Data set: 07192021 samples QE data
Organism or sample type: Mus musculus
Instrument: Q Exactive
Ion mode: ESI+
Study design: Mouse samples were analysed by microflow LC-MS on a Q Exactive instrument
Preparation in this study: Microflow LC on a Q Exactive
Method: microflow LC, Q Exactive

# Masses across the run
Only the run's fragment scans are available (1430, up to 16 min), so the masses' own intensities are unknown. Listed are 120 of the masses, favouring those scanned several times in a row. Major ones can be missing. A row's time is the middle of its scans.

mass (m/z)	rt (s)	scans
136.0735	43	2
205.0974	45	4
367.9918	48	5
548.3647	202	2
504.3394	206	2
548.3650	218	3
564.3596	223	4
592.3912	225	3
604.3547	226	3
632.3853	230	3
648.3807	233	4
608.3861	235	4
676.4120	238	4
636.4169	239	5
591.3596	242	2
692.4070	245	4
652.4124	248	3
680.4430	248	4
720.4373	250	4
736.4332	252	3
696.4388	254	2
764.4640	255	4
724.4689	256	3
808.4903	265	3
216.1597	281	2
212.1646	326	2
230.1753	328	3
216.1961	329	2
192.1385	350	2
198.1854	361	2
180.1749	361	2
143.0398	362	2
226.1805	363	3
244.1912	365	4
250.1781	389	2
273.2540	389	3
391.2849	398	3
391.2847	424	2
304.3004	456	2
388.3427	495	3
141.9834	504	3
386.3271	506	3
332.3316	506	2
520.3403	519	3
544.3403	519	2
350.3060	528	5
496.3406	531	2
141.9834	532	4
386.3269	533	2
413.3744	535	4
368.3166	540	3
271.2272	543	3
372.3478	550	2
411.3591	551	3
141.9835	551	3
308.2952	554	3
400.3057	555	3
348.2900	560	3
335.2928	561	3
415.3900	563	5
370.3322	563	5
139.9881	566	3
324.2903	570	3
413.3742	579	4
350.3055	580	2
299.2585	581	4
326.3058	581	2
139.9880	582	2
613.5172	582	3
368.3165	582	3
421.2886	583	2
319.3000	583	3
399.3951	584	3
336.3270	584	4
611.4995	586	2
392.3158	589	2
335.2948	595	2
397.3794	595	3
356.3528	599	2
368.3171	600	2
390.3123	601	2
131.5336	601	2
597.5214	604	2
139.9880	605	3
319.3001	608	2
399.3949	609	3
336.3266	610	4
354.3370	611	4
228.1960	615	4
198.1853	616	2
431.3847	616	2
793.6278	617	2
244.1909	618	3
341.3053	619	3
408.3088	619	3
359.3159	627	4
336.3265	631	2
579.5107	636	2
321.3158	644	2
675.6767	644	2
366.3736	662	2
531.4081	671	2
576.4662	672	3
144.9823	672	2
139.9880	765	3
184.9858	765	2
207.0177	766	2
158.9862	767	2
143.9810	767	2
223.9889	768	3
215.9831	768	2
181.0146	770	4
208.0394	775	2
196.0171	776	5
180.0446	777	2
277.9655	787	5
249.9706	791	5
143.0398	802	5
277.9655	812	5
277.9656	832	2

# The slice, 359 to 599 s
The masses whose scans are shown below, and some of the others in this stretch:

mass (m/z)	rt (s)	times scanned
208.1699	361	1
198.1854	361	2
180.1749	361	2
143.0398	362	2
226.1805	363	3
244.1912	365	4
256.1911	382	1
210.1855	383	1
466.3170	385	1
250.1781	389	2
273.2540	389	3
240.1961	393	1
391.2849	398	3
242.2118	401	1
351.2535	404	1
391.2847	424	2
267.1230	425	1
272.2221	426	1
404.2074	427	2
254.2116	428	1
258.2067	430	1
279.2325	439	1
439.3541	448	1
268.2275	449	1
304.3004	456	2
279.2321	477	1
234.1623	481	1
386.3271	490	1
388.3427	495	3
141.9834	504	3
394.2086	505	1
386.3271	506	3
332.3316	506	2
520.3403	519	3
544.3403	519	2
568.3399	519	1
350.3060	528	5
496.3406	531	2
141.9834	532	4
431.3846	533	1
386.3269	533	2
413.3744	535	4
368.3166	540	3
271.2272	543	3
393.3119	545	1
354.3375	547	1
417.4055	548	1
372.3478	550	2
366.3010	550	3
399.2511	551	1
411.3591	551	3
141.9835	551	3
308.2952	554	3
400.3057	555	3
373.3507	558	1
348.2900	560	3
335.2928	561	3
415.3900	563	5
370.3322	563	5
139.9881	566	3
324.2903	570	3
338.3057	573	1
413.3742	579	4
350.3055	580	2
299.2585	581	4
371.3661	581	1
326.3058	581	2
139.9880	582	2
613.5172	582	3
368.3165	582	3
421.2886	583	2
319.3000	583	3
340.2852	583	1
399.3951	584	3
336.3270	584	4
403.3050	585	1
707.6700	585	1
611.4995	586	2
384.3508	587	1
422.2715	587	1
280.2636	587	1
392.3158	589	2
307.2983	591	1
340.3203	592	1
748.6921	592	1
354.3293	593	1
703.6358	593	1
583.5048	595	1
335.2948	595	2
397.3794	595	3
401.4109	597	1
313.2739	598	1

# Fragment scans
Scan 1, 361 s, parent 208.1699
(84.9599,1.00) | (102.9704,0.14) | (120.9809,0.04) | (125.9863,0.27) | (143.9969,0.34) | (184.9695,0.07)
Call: Composition C13H22NO+; not identified further. Another ion of the same compound would help confirm this. Some main peaks are unassigned, so the spectrum may be mixed.

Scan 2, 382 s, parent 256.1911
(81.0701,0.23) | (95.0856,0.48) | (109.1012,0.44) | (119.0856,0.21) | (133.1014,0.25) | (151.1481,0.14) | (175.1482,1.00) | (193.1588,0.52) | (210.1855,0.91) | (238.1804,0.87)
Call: Likely formula C14H25NO3 ([M+H]+, ion C14H26NO3+).
Peaks: 81.0701: C6H9+; 95.0856: C7H11+; 109.1012: C8H13+; 119.0856: C9H11+; 133.1014: C10H13+; 151.1481: C11H19+; 175.1482: C13H19+; 193.1588: C13H21O+ (loss of CH5NO2); 210.1855: C13H24NO+ (loss of CH2O2); 238.1804: C14H24NO2+ (loss of H2O)

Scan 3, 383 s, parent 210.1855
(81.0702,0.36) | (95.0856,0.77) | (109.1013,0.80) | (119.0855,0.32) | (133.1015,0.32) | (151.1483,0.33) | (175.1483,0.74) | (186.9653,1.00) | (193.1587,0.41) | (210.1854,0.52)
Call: Composition C13H24NO+; not identified further.
Peaks: 81.0702: C6H9+; 95.0856: C7H11+; 109.1013: C8H13+; 133.1015: C10H13+; 151.1483: C11H19+ (loss of C2H5NO); 175.1483: C13H19+ (loss of H2O + NH3); 193.1587: C13H21O+ (loss of NH3); 210.1854: C13H24NO+ precursor

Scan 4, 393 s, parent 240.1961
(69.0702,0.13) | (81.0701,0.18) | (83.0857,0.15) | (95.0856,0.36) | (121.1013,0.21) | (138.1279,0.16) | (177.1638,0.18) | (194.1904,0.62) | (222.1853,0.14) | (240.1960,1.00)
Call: Composition C14H26NO2+; not identified further.
Peaks: 69.0702: C5H9+; 81.0701: C6H9+; 83.0857: C6H11+; 95.0856: C7H11+; 121.1013: C9H13+; 138.1279: C9H16N+; 177.1638: C13H21+ (loss of CH5NO2); 194.1904: C13H24N+ (loss of CH2O2); 222.1853: C14H24NO+ (loss of H2O); 240.1960: C14H26NO2+ precursor

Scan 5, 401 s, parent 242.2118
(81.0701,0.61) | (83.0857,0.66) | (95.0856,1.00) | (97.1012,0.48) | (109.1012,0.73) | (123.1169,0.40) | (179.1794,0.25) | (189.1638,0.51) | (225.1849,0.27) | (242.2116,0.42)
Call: Composition C14H28NO2+; not identified further.
Peaks: 81.0701: C6H9+; 83.0857: C6H11+; 95.0856: C7H11+; 97.1012: C7H13+; 109.1012: C8H13+; 123.1169: C9H15+; 179.1794: C13H23+ (loss of CH5NO2); 189.1638: C14H21+ (loss of 2 H2O + NH3); 225.1849: C14H25O2+ (loss of NH3); 242.2116: C14H28NO2+ precursor

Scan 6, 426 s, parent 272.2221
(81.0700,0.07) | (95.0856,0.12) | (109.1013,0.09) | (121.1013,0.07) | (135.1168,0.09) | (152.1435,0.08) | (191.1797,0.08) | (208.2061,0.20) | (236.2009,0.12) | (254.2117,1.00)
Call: Likely formula C15H29NO3 ([M+H]+, ion C15H30NO3+).
Ranked candidates for C15H29NO3 [M+H]+: 15-amino-15-oxopentadecanoic acid, NC(=O)CCCCCCCCCCCCCC(=O)O (in silico) (0.16); not listed (0.84)
Peaks: 81.0700: C6H9+; 95.0856: C7H11+; 109.1013: C8H13+; 121.1013: C9H13+; 135.1168: C10H15+; 152.1435: C10H18N+; 191.1797: C14H23+; 208.2061: C14H26N+ (loss of CH2O2 + H2O); 236.2009: C15H26NO+ (loss of 2 H2O); 254.2117: C15H28NO2+ (loss of H2O)

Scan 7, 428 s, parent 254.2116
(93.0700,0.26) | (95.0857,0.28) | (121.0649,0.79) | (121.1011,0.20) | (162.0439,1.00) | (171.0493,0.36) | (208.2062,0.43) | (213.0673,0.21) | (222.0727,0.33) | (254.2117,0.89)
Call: Appears at about the same time as scan 6, and together they fit one molecule, C15H29NO3, as [M+H]+ there and [M+H-H2O]+ here. So this ion is probably C15H28NO2+.
Peaks: 93.0700: C7H9+; 95.0857: C7H11+; 121.0649: C8H9O+; 121.1011: C9H13+; 208.2062: C14H26N+ (loss of CH2O2); 254.2117: C15H28NO2+ precursor

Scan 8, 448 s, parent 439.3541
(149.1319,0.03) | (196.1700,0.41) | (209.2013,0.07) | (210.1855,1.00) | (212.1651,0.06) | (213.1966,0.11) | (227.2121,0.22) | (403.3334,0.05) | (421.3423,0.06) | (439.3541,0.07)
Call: Composition C25H47N2O4+; not identified further.
Peaks: 196.1700: C12H22NO+; 209.2013: C13H25N2+; 210.1855: C13H24NO+; 212.1651: C12H22NO2+; 213.1966: C12H25N2O+; 227.2121: C13H27N2O+; 403.3334: C25H43N2O2+ (loss of 2 H2O); 421.3423: C25H45N2O3+ (loss of H2O); 439.3541: C25H47N2O4+ precursor

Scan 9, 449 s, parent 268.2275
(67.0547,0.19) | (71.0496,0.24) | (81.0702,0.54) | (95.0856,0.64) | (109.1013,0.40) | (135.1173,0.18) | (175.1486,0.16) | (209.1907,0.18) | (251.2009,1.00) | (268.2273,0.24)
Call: Composition C16H30NO2+; not identified further.
Peaks: 67.0547: C5H7+; 71.0496: C4H7O+; 81.0702: C6H9+; 95.0856: C7H11+; 109.1013: C8H13+; 135.1173: C10H15+; 175.1486: C13H19+; 209.1907: C14H25O+ (loss of C2H5NO); 251.2009: C16H27O2+ (loss of NH3); 268.2273: C16H30NO2+ precursor

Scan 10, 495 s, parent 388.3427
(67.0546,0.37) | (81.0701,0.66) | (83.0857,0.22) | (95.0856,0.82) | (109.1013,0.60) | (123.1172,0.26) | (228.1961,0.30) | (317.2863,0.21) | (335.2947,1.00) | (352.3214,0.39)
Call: Composition C22H46NO4+; not identified further.
Peaks: 67.0546: C5H7+; 81.0701: C6H9+; 83.0857: C6H11+; 95.0856: C7H11+; 109.1013: C8H13+; 123.1172: C9H15+; 228.1961: C13H26NO2+; 335.2947: C22H39O2+ (loss of 2 H2O + NH3); 352.3214: C22H42NO2+ (loss of 2 H2O)

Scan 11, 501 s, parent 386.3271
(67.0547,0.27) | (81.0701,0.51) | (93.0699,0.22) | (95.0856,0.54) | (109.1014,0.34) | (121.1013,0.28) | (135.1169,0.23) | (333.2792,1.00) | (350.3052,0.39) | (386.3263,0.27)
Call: Best ion formula, uncertain: C22H44NO4+.
Peaks: 67.0547: C5H7+; 81.0701: C6H9+; 93.0699: C7H9+; 95.0856: C7H11+; 109.1014: C8H13+; 121.1013: C9H13+; 135.1169: C10H15+; 333.2792: C22H37O2+ (loss of 2 H2O + NH3); 350.3052: C22H40NO2+ (loss of 2 H2O); 386.3263: C22H44NO4+ precursor

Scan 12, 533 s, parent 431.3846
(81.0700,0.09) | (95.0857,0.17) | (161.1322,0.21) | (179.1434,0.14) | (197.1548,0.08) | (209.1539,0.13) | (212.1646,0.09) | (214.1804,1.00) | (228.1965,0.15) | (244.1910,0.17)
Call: Candidate ion formulas, none certain: C24H51N2O4+, score 0.59. Under C24H51N2O4+: fragment formulas: 244.1910 C13H26NO3+, 228.1965 C13H26NO2+, 214.1804 C12H24NO2+, 212.1646 C12H22NO2+, 209.1539 C13H21O2+, 197.1548 C12H21O2+, 179.1434 C12H19O+, 161.1322 C12H17+, 95.0857 C7H11+, 81.0700 C6H9+.

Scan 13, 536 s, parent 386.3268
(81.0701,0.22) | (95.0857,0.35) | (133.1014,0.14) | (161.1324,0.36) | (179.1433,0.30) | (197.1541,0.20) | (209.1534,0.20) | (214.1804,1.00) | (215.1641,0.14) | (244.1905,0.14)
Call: Composition C22H44NO4+; not identified further.
Peaks: 81.0701: C6H9+; 95.0857: C7H11+; 133.1014: C10H13+; 161.1324: C12H17+; 179.1433: C12H19O+; 197.1541: C12H21O2+; 209.1534: C13H21O2+; 214.1804: C12H24NO2+; 215.1641: C12H23O3+; 244.1905: C13H26NO3+

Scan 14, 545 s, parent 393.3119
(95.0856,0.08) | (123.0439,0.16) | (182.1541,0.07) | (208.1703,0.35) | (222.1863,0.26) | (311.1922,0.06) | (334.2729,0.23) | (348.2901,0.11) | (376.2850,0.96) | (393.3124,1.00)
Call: Composition C23H41N2O3+; not identified further.
Peaks: 95.0856: C7H11+; 123.0439: C7H7O2+; 182.1541: C11H20NO+; 208.1703: C13H22NO+; 222.1863: C14H24NO+; 348.2901: C22H38NO2+ (loss of CH3NO); 376.2850: C23H38NO3+ (loss of NH3); 393.3124: C23H41N2O3+ precursor

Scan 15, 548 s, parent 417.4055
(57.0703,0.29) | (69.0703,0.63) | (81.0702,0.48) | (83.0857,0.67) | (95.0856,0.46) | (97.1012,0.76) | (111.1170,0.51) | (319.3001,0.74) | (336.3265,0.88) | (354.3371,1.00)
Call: Low-mass fragments fit 111.1170 C8H15+, 97.1012 C7H13+, 95.0856 C7H11+, 83.0857 C6H11+, 81.0702 C6H9+, 69.0703 C5H9+, 57.0703 C4H9+. Candidate ion formulas, none certain: C24H53N2O3+, score 0.25.

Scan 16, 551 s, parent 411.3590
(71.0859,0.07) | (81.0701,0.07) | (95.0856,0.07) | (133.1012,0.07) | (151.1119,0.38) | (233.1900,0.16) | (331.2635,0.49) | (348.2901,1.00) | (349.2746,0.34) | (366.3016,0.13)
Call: Composition C24H47N2O3+; not identified further. Another ion of the same compound would help confirm this.
Peaks: 71.0859: C5H11+; 81.0701: C6H9+; 95.0856: C7H11+; 133.1012: C10H13+; 151.1119: C10H15O+; 348.2901: C22H38NO2+; 366.3016: C22H40NO3+ (loss of C2H7N)

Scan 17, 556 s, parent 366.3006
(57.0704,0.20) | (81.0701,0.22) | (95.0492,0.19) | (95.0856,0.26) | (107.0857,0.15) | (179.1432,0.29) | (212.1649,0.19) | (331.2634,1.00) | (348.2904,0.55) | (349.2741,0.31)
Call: Composition C22H40NO3+; not identified further.
Peaks: 57.0704: C4H9+; 81.0701: C6H9+; 95.0492: C6H7O+; 95.0856: C7H11+; 107.0857: C8H11+; 179.1432: C12H19O+; 212.1649: C12H22NO2+; 331.2634: C22H35O2+ (loss of H2O + NH3); 348.2904: C22H38NO2+ (loss of H2O); 349.2741: C22H37O3+ (loss of NH3)

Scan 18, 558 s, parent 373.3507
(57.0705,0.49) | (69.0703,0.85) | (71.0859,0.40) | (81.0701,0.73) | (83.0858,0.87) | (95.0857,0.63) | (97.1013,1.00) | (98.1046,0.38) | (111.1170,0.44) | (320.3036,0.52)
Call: Low-mass fragments fit 111.1170 C8H15+, 97.1013 C7H13+, 95.0857 C7H11+, 83.0858 C6H11+, 81.0701 C6H9+, 71.0859 C5H11+, 69.0703 C5H9+, 57.0705 C4H9+.

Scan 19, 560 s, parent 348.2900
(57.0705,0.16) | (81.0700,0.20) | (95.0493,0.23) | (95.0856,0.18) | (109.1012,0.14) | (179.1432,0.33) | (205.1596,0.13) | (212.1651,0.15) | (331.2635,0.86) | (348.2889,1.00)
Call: Composition C22H38NO2+; not identified further.
Peaks: 57.0705: C4H9+; 81.0700: C6H9+; 95.0493: C6H7O+; 95.0856: C7H11+; 109.1012: C8H13+; 179.1432: C12H19O+; 205.1596: C14H21O+; 212.1651: C12H22NO2+; 331.2635: C22H35O2+ (loss of NH3); 348.2889: C22H38NO2+ precursor

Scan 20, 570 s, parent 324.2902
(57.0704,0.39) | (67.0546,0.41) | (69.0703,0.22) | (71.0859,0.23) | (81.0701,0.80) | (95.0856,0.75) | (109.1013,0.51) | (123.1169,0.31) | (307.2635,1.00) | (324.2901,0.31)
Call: Composition C20H38NO2+; not identified further.
Peaks: 57.0704: C4H9+; 67.0546: C5H7+; 69.0703: C5H9+; 71.0859: C5H11+; 81.0701: C6H9+; 95.0856: C7H11+; 109.1013: C8H13+; 123.1169: C9H15+; 307.2635: C20H35O2+ (loss of NH3); 324.2901: C20H38NO2+ precursor

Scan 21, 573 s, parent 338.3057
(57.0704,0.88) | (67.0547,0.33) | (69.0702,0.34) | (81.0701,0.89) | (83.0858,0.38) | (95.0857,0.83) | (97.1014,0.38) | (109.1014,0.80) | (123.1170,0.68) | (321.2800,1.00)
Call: Composition C21H40NO2+; not identified further.
Peaks: 57.0704: C4H9+; 67.0547: C5H7+; 69.0702: C5H9+; 81.0701: C6H9+; 83.0858: C6H11+; 95.0857: C7H11+; 97.1014: C7H13+; 109.1014: C8H13+; 123.1170: C9H15+; 321.2800: C21H37O2+ (loss of NH3)

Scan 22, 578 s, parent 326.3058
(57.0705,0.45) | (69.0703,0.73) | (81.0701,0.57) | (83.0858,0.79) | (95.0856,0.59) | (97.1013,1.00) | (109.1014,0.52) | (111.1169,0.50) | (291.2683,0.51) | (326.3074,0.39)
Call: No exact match. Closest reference: FA 18:1 amide ([M+H]+ 282.2791), shifted by +44.0262 (+C2H4O). Ion C20H40NO2+, neutral C20H39NO2. The scaffold is a hypothesis.
Peaks: 57.0705: C4H9+; 69.0703: C5H9+; 81.0701: C6H9+; 83.0858: C6H11+; 95.0856: C7H11+; 97.1013: C7H13+; 109.1014: C8H13+; 111.1169: C8H15+; 291.2683: C20H35O+ (loss of H2O + NH3); 326.3074: C20H40NO2+ precursor

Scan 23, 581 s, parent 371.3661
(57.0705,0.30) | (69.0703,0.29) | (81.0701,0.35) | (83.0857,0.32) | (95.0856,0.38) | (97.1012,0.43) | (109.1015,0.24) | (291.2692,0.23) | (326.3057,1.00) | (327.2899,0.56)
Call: Low-mass fragments fit 109.1015 C8H13+, 97.1012 C7H13+, 95.0856 C7H11+, 83.0857 C6H11+, 81.0701 C6H9+, 69.0703 C5H9+, 57.0705 C4H9+.

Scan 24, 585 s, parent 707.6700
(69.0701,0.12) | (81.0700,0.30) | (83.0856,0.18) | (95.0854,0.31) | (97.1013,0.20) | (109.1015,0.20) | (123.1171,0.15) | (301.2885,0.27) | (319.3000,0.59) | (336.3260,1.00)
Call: Low-mass fragments fit 123.1171 C9H15+, 109.1015 C8H13+, 97.1013 C7H13+, 95.0854 C7H11+, 83.0856 C6H11+, 81.0700 C6H9+, 69.0701 C5H9+.

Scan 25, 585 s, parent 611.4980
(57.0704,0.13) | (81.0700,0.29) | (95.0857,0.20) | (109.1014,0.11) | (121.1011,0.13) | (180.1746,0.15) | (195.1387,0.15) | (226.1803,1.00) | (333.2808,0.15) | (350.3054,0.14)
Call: Low-mass fragments fit 121.1011 C9H13+, 109.1014 C8H13+, 95.0857 C7H11+, 81.0700 C6H9+, 57.0704 C4H9+. Candidate ion formulas, none certain: C35H67N2O6+, score 0.10.

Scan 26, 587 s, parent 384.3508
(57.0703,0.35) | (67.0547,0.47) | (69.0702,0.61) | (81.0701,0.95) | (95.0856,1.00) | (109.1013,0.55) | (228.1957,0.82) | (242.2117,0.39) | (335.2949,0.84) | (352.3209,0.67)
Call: Low-mass fragments fit 109.1013 C8H13+, 95.0856 C7H11+, 81.0701 C6H9+, 69.0702 C5H9+, 67.0547 C5H7+, 57.0703 C4H9+.

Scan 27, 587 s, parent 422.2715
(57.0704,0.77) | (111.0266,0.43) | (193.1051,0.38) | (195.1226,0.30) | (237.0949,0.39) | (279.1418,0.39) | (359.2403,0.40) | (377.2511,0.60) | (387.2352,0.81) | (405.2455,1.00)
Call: Neutral losses: NH3 to 405.2455, H2O + NH3 to 387.2352. Candidate ion formulas, none certain: C24H40NO3S+, score 0.62. Under C24H40NO3S+: assigned product ions: 405.2455 C24H37O3S+, 387.2352 C24H35O2S+, 377.2511 C23H37O2S+, 359.2403 C23H35OS+, 279.1418 C16H23O2S+, 237.0949 C13H17O2S+, 193.1051 C12H17S+, 111.0266 C6H7S+, 57.0704 C4H9+.

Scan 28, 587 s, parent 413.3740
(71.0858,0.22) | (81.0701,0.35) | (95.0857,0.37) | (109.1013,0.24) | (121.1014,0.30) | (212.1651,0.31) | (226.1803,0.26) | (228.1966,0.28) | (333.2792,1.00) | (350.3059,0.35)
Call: Candidate ion formulas, none certain: C24H49N2O3+, score 0.51. If right, neutral C24H48N2O3, [M+H]+. Under C24H49N2O3+: peaks explained: 350.3059 C22H40NO2+, 228.1966 C13H26NO2+, 226.1803 C13H24NO2+, 212.1651 C12H22NO2+, 121.1014 C9H13+, 109.1013 C8H13+, 95.0857 C7H11+, 81.0701 C6H9+, 71.0858 C5H11+.

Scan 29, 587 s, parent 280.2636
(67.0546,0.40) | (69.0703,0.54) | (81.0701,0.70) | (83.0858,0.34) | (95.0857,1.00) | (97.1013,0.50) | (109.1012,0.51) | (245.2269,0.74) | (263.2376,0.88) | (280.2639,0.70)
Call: Tentatively the lipid FA 18:2 amide (C18H33NO, [M+H]+).
Peaks: 67.0546: C5H7+; 69.0703: C5H9+; 81.0701: C6H9+; 83.0858: C6H11+; 95.0857: C7H11+; 97.1013: C7H13+; 109.1012: C8H13+; 245.2269: C18H29+ (loss of H2O + NH3); 263.2376: C18H31O+ (loss of NH3); 280.2639: C18H34NO+ precursor

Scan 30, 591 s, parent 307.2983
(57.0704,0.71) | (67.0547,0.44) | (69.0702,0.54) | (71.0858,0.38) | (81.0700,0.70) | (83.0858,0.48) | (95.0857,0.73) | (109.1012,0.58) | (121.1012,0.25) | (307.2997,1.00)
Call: Composition C21H39O+; not identified further.
Peaks: 57.0704: C4H9+; 67.0547: C5H7+; 69.0702: C5H9+; 71.0858: C5H11+; 81.0700: C6H9+; 83.0858: C6H11+; 95.0857: C7H11+; 109.1012: C8H13+; 121.1012: C9H13+; 307.2997: C21H39O+ precursor

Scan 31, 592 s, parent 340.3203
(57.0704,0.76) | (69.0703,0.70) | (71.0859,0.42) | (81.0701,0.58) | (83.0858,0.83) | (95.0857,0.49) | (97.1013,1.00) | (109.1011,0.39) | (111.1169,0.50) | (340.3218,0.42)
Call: Composition C21H42NO2+; not identified further.
Peaks: 57.0704: C4H9+; 69.0703: C5H9+; 71.0859: C5H11+; 81.0701: C6H9+; 83.0858: C6H11+; 95.0857: C7H11+; 97.1013: C7H13+; 109.1011: C8H13+; 111.1169: C8H15+; 340.3218: C21H42NO2+ precursor

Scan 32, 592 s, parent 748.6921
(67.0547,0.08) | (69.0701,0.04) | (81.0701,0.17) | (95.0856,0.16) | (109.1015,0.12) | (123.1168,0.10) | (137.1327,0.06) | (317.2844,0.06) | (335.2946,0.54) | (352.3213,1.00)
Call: Low-mass fragments fit 137.1327 C10H17+, 123.1168 C9H15+, 109.1015 C8H13+, 95.0856 C7H11+, 81.0701 C6H9+, 67.0547 C5H7+. Candidate ion formulas, none certain: C46H90N3O4+, score 0.28.

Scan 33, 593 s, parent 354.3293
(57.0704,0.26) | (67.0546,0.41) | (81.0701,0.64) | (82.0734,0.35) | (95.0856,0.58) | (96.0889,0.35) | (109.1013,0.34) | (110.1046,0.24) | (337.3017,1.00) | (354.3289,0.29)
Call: Neutral losses: NH3 to 337.3017. Low-mass fragments fit 109.1013 C8H13+, 95.0856 C7H11+, 81.0701 C6H9+, 67.0546 C5H7+, 57.0704 C4H9+.

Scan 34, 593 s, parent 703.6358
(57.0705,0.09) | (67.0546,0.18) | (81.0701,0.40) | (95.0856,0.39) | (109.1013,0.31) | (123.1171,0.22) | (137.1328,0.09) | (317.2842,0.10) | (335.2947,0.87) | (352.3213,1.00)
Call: Best ion formula, uncertain: C44H83N2O4+.
Peaks: 57.0705: C4H9+; 67.0546: C5H7+; 81.0701: C6H9+; 95.0856: C7H11+; 109.1013: C8H13+; 123.1171: C9H15+; 137.1328: C10H17+; 317.2842: C22H37O+; 335.2947: C22H39O2+; 352.3213: C22H42NO2+

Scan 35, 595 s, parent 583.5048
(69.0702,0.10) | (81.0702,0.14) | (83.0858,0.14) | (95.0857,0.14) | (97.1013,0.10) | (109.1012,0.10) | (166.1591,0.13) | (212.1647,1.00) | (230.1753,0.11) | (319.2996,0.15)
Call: Formula C34H66N2O5 ([M+H]+), rings plus double bonds: 3. No structure assigned.
Peaks: 69.0702: C5H9+; 81.0702: C6H9+; 83.0858: C6H11+; 95.0857: C7H11+; 97.1013: C7H13+; 109.1012: C8H13+; 166.1591: C11H20N+; 212.1647: C12H22NO2+; 230.1753: C12H24NO3+; 319.2996: C22H39O+

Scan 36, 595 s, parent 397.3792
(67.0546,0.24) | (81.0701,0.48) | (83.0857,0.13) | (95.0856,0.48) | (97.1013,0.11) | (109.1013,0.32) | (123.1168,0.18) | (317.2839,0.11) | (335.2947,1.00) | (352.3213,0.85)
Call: Composition C24H49N2O2+; not identified further. Another ion of the same compound would help confirm this.
Peaks: 67.0546: C5H7+; 81.0701: C6H9+; 83.0857: C6H11+; 95.0856: C7H11+; 97.1013: C7H13+; 109.1013: C8H13+; 123.1168: C9H15+; 352.3213: C22H42NO2+ (loss of C2H7N)

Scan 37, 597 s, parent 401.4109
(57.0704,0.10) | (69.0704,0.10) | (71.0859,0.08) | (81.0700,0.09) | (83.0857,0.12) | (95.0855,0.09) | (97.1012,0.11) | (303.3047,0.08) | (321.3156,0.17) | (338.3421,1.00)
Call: Best ion formula, uncertain: C24H53N2O2+.
Peaks: 57.0704: C4H9+; 69.0704: C5H9+; 71.0859: C5H11+; 81.0700: C6H9+; 83.0857: C6H11+; 95.0855: C7H11+; 97.1012: C7H13+; 338.3421: C22H44NO+

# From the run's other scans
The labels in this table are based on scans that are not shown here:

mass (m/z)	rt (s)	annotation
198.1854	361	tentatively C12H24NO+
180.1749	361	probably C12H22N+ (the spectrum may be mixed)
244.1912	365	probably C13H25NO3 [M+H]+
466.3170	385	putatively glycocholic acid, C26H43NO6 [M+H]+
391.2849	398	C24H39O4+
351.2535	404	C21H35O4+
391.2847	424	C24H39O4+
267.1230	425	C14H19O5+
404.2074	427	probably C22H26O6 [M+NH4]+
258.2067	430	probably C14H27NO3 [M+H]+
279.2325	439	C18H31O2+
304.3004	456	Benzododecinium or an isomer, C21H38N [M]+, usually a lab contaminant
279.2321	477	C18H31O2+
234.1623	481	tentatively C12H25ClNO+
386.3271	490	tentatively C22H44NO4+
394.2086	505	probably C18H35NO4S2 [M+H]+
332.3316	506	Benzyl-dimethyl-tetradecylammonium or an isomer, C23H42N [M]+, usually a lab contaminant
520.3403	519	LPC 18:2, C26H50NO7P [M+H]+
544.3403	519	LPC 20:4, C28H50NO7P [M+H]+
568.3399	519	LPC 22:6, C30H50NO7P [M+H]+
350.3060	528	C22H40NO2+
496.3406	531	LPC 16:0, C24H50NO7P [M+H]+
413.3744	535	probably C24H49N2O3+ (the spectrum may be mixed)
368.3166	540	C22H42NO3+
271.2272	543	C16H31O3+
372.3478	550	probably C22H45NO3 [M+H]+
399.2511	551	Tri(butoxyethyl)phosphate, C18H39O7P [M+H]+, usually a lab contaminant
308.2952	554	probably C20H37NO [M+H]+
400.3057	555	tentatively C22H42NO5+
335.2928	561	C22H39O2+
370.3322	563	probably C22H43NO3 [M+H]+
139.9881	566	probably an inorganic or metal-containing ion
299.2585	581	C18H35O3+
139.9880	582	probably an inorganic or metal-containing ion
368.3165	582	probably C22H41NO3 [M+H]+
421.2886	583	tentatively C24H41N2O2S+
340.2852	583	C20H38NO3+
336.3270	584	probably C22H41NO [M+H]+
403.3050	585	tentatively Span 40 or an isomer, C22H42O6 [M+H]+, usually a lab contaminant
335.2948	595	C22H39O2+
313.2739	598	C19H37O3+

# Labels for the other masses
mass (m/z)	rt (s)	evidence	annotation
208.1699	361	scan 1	probably C13H22NO+ (the spectrum may be mixed)
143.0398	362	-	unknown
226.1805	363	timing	probably [M+H-H2O]+ of the molecule that gives 244.1912 (C13H25NO3)
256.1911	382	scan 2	probably C14H25NO3 [M+H]+
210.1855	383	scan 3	C13H24NO+
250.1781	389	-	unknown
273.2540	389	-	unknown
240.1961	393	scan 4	C14H26NO2+
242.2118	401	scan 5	C14H28NO2+
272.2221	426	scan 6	probably C15H29NO3 [M+H]+
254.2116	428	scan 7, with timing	probably [M+H-H2O]+ of the molecule that gives 272.2221 (C15H29NO3)
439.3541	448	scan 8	C25H47N2O4+
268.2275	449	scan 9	C16H30NO2+
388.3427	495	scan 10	C22H46NO4+
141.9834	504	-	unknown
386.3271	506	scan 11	tentatively C22H44NO4+
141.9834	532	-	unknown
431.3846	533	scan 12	unknown
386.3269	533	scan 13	C22H44NO4+
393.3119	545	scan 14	C23H41N2O3+
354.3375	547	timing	probably [M+H-H2O]+ of the molecule that gives 372.3478 (C22H45NO3)
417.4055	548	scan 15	unknown
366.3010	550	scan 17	C22H40NO3+
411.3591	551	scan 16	probably C24H47N2O3+
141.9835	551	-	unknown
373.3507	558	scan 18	unknown
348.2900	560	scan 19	C22H38NO2+
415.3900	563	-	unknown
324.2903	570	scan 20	C20H38NO2+
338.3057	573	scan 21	C21H40NO2+
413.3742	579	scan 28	unknown
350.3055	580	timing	probably [M+H-H2O]+ of the molecule that gives 368.3165 (C22H41NO3)
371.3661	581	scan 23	unknown
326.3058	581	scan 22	probably C20H39NO2 [M+H]+
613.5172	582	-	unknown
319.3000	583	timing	probably [M+H-NH3]+ of the molecule that gives 336.3270 (C22H41NO)
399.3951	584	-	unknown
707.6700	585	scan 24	unknown
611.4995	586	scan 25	unknown
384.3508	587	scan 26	unknown
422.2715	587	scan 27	unknown
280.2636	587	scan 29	tentatively FA 18:2 amide, C18H33NO [M+H]+
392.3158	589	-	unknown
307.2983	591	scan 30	C21H39O+
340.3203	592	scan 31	C21H42NO2+
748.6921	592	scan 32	unknown
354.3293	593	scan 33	unknown
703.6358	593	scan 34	tentatively C44H83N2O4+
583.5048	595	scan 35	probably C34H66N2O5 [M+H]+
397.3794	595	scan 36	probably C24H49N2O2+
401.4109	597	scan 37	tentatively C24H53N2O2+

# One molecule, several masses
- At 365 s, 2 masses probably come from one molecule, C13H25NO3: 244.1912 [M+H]+ and 226.1805 [M+H-H2O]+.
- At 426 s, 2 masses probably come from one molecule, C15H29NO3: 272.2221 [M+H]+ and 254.2116 [M+H-H2O]+.
- At 550 s, 2 masses probably come from one molecule, C22H45NO3: 372.3478 [M+H]+ and 354.3375 [M+H-H2O]+.
- At 582 s, 2 masses probably come from one molecule, C22H41NO3: 368.3165 [M+H]+ and 350.3055 [M+H-H2O]+.
- At 584 s, 2 masses probably come from one molecule, C22H41NO: 336.3270 [M+H]+ and 319.3000 [M+H-NH3]+.